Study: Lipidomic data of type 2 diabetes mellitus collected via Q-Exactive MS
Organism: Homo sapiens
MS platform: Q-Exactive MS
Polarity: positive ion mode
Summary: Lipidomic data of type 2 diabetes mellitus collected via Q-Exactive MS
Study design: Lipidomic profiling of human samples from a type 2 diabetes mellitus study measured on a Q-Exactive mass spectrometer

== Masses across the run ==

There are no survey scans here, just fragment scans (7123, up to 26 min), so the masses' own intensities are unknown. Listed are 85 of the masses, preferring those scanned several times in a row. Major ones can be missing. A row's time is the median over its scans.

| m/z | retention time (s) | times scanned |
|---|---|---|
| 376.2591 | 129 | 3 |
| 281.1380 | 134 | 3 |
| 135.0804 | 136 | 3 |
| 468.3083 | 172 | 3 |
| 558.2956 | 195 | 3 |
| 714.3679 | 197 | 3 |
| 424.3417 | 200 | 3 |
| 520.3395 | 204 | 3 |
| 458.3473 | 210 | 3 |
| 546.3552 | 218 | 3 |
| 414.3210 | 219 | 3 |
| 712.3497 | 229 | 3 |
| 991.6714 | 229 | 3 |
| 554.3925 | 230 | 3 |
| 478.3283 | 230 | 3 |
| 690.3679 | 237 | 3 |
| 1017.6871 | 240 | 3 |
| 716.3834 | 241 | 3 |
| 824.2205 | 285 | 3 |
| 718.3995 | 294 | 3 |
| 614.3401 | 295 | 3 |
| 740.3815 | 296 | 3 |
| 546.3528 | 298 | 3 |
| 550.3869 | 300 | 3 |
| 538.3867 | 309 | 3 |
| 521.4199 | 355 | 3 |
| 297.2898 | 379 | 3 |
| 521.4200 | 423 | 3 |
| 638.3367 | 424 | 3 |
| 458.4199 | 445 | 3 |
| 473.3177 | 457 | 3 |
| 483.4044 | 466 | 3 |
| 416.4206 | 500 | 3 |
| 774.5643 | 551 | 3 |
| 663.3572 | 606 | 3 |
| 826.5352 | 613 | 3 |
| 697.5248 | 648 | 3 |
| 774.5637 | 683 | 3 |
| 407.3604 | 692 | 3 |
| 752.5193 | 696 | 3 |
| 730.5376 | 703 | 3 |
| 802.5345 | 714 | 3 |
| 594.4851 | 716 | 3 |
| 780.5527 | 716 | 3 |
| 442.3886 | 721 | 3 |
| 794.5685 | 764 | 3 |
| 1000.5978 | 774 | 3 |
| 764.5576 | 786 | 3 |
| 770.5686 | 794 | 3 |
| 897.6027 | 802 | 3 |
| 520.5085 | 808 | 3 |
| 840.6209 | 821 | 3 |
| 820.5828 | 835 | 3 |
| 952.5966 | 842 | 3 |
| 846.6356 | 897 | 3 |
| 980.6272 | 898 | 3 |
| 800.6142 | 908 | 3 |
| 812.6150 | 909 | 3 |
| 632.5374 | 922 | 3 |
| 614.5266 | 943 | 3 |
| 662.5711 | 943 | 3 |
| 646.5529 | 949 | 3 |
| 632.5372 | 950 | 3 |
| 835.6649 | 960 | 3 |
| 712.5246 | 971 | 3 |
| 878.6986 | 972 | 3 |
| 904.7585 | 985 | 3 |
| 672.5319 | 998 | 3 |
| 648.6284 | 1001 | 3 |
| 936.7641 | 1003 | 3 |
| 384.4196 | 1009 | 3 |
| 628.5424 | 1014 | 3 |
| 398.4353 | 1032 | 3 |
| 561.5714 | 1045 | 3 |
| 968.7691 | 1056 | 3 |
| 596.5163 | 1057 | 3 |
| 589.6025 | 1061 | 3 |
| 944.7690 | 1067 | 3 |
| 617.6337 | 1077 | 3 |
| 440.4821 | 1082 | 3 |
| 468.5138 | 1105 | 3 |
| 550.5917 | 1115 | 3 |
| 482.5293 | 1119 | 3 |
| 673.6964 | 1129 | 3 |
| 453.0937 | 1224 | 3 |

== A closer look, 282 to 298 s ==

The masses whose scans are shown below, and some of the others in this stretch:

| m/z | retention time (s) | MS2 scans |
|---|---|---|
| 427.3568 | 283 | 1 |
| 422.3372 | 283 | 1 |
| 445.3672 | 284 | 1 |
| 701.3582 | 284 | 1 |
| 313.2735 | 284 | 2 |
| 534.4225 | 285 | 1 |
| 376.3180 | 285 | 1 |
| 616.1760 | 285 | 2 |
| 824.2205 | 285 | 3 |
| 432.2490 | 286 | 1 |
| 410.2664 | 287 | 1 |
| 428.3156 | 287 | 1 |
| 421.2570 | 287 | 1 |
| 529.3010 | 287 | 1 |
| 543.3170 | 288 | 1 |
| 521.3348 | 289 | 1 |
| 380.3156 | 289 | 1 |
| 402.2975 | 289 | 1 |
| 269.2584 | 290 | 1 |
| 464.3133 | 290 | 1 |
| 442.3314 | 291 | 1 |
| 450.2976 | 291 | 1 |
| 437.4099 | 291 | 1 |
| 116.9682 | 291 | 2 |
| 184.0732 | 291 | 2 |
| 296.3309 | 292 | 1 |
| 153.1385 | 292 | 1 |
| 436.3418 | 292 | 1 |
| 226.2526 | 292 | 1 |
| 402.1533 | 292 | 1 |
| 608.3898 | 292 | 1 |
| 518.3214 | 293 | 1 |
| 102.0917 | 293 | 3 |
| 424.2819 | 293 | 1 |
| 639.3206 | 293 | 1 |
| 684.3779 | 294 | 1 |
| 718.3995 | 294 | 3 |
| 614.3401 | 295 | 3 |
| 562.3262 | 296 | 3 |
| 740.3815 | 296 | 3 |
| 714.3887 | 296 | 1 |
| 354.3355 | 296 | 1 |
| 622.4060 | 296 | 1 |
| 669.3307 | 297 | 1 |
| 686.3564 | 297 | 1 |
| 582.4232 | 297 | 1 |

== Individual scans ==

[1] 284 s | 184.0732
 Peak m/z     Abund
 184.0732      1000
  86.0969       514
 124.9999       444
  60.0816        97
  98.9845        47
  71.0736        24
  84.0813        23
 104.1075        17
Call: Composition C5H15NO4P+; not identified further. Possibly formed in the source.

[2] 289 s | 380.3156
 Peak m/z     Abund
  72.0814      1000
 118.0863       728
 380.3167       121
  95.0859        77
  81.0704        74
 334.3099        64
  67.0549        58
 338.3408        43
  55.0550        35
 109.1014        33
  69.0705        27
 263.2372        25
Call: C23H42NO3+; most likely C23H41NO3 as [M+H]+. No structure assigned. Class: Carboxylic acids and derivatives.

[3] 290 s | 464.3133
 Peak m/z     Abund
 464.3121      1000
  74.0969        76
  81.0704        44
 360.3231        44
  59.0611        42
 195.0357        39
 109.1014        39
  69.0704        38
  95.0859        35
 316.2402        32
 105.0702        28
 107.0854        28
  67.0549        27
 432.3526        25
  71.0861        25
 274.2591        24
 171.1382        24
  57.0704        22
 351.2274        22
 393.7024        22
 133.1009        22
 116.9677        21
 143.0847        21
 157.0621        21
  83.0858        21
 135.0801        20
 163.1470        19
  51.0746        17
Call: A weak lead: LPE O-18:2, C23H46NO6P, [M+H]+. This scan alone may not settle the call.

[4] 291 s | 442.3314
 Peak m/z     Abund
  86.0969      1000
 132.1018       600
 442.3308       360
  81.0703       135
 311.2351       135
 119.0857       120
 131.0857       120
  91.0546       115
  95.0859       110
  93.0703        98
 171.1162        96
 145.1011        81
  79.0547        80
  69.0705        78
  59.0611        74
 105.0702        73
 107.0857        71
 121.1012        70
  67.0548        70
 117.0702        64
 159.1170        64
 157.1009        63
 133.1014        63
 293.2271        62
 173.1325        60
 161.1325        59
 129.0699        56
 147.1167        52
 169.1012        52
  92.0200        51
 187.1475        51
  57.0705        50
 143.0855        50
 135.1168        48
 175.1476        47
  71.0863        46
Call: C28H44NO3+; most likely C28H43NO3 as [M+H]+. No structure assigned. Class: Carboxylic acids and derivatives.

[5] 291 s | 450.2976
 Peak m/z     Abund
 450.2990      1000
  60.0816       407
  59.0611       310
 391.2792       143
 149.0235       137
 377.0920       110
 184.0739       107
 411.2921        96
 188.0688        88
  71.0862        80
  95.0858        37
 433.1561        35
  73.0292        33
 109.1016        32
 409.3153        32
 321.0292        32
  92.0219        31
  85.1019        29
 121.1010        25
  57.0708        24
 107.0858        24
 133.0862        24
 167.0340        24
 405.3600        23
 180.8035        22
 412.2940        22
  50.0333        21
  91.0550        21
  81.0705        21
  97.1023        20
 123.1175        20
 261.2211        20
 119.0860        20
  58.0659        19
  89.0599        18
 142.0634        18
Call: Probably FA 18:2 amide of phenylalanine, C27H41NO3, as [M+Na]+. Another ion of the same compound would help confirm this.

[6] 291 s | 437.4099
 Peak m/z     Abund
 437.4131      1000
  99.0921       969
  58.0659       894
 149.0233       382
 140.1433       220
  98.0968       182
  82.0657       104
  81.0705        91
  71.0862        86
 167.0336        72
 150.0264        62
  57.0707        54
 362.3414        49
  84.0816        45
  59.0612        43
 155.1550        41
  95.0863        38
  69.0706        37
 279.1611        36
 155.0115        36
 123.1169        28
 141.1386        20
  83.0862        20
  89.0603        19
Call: C27H53N2O2+; most likely C27H52N2O2 as [M+H]+. No structure assigned.

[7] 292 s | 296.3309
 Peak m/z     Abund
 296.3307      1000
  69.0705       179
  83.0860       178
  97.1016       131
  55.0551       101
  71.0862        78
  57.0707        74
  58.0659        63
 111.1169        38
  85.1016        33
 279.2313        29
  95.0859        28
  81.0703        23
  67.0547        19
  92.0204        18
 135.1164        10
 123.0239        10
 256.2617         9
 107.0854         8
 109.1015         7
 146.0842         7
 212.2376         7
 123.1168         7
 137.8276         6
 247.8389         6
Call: C20H42N+; most likely C20H41N as [M+H]+. No structure assigned.

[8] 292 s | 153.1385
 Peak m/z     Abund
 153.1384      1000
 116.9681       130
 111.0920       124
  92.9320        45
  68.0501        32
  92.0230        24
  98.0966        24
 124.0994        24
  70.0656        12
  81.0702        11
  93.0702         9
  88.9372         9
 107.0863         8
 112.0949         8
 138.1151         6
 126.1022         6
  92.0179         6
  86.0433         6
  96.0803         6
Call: Neutral losses: C3H6 to 111.0920. Composition C9H17N2+; not identified further.

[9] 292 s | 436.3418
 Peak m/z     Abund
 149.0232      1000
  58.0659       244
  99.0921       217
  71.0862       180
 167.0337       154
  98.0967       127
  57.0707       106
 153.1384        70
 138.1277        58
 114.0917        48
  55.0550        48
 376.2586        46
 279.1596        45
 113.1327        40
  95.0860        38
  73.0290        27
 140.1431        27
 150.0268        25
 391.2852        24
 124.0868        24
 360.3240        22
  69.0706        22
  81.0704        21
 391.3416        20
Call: Composition C26H46NO4+; not identified further. Class: Benzene and substituted derivatives.

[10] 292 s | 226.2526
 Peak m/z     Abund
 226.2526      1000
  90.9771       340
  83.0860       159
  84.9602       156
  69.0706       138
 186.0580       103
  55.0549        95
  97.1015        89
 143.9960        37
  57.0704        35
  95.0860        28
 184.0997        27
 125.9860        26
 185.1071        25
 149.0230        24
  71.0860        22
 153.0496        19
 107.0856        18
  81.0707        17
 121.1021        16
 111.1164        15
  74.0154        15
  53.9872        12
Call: Best ion formula, uncertain: C15H32N+. The call may need more than this one scan.

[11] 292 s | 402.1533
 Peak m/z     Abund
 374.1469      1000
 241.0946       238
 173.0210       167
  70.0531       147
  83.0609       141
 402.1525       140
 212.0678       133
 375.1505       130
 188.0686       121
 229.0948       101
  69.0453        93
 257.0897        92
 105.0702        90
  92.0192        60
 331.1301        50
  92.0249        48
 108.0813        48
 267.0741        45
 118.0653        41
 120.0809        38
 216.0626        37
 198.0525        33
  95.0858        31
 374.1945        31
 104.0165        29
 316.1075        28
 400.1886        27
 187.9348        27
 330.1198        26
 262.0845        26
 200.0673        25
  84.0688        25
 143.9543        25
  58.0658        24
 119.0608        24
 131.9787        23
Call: Small ions: 105.0702 C8H9+, 83.0609 C4H7N2+, 69.0453 C3H5N2+. No confident formula. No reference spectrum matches.

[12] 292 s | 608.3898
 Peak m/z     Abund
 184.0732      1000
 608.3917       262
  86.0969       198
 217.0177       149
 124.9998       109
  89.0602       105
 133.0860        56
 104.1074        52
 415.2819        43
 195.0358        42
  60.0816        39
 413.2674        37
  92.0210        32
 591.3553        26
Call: A weak lead: PC 22:1;O, C30H58NO9P, [M+H]+.

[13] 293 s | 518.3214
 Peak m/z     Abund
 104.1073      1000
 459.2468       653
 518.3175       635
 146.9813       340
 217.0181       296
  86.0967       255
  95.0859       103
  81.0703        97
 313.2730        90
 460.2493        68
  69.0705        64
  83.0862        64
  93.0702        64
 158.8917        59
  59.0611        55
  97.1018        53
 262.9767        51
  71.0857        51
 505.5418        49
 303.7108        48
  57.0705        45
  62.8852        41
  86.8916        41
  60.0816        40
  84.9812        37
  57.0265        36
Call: Small ions: 104.1073 C5H14NO+, 95.0859 C7H11+, 86.0967 C5H12N+, 81.0703 C6H9+, 69.0705 C5H9+. Often a marker: 104.1073 (choline), 86.0967 (leucine or isoleucine immonium); isomers are possible. No confident formula. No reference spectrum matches.

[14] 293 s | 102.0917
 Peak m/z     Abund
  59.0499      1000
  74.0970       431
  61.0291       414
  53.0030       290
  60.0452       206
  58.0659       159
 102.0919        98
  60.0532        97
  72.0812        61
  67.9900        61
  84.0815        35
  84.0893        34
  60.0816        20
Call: Neutral losses: CO to 74.0970, C3H6 to 60.0452. Best ion formula, uncertain: C5H12NO+.

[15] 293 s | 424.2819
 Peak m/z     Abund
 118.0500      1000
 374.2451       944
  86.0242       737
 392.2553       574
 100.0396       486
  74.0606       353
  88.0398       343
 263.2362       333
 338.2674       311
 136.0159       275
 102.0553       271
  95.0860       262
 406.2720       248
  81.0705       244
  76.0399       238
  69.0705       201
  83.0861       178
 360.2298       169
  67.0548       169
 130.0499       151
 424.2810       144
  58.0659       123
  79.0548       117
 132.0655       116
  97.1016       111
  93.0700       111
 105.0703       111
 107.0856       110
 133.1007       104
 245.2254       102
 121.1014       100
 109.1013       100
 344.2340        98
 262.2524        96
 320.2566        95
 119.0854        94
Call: Level 4: C20H42NO6P | [M+H]+.

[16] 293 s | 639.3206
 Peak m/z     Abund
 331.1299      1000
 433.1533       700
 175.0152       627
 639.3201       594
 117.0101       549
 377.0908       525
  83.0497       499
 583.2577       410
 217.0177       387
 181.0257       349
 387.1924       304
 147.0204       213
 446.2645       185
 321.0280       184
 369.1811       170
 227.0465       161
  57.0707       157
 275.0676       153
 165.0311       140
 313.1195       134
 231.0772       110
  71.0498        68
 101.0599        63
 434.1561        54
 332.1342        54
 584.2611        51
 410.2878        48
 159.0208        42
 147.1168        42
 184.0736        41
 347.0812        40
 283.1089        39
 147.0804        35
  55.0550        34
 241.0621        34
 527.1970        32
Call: Small ions: 101.0599 C5H9O2+, 83.0497 C5H7O+, 71.0498 C4H7O+. No confident formula. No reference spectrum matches.

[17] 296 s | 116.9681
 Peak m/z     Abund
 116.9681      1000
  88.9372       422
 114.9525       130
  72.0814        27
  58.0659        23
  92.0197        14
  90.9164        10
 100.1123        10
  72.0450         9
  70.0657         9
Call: Reads as inorganic or metal-containing ion.

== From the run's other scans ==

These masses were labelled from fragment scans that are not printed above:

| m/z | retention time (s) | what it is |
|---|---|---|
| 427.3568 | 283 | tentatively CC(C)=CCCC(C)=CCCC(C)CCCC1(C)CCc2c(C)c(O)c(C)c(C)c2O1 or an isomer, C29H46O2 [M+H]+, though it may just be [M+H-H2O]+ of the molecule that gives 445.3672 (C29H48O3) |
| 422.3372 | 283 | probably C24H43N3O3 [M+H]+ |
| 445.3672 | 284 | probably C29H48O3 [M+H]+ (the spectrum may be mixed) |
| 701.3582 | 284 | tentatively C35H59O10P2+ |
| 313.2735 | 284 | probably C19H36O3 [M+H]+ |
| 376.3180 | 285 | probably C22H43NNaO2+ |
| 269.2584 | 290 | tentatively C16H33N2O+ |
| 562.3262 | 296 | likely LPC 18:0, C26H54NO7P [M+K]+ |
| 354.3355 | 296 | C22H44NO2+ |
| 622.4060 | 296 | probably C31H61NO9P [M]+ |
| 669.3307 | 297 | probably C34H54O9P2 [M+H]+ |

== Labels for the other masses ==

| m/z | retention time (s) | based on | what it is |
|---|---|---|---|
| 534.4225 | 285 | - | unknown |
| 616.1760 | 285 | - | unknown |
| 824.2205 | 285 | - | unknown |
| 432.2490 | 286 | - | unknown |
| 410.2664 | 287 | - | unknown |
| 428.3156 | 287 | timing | probably [M+H]+ of the molecule that gives 450.2976 (likely FA 18:2 amide of phenylalanine) |
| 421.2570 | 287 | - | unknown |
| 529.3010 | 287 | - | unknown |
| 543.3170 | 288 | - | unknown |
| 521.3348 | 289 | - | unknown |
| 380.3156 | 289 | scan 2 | probably C23H41NO3 [M+H]+ |
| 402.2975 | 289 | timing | probably [M+Na]+ of the molecule that gives 380.3156 (C23H41NO3) |
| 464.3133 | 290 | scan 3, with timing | tentatively LPE O-18:2, C23H46NO6P [M+H]+, though it may just be [M+Na]+ of the molecule that gives 442.3314 (C28H43NO3) |
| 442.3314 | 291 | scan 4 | probably C28H43NO3 [M+H]+ |
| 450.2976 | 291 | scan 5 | likely FA 18:2 amide of phenylalanine, C27H41NO3 [M+Na]+ |
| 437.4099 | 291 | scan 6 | probably C27H52N2O2 [M+H]+ |
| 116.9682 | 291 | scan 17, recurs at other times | probably an inorganic or metal-containing ion (perhaps background, or a peak's tail) |
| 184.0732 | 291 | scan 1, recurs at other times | C5H15NO4P+ (perhaps background, or a peak's tail) |
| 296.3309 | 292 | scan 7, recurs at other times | probably C20H41N [M+H]+ (perhaps background, or a peak's tail) |
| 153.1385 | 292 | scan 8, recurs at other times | C9H17N2+ (perhaps background, or a peak's tail) |
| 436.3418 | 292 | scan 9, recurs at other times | C26H46NO4+ (perhaps background, or a peak's tail) |
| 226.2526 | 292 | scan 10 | tentatively C15H32N+ |
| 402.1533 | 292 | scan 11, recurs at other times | unknown (perhaps background, or a peak's tail) |
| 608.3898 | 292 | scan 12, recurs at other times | tentatively PC 22:1;O, C30H58NO9P [M+H]+ (perhaps background, or a peak's tail) |
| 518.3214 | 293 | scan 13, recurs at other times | unknown (perhaps background, or a peak's tail) |
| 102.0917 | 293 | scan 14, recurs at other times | tentatively C5H12NO+ (perhaps background, or a peak's tail) |
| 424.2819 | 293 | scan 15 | probably C20H42NO6P [M+H]+ |
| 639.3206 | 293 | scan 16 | unknown |
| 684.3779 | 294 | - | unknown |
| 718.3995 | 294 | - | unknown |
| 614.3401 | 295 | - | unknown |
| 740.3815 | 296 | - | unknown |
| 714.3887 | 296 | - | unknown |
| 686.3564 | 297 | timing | probably [M+NH4]+ of the molecule that gives 669.3307 (C34H54O9P2) |
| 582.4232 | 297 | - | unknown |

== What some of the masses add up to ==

- At 289 s, 2 masses probably come from one molecule, C23H41NO3: 380.3156 [M+H]+ and 402.2975 [M+Na]+.
- At 291 s, 2 masses probably come from one molecule, likely FA 18:2 amide of phenylalanine (C27H41NO3): 450.2976 [M+Na]+ and 428.3156 [M+H]+.
- At 297 s, 2 masses probably come from one molecule, C34H54O9P2: 669.3307 [M+H]+ and 686.3564 [M+NH4]+.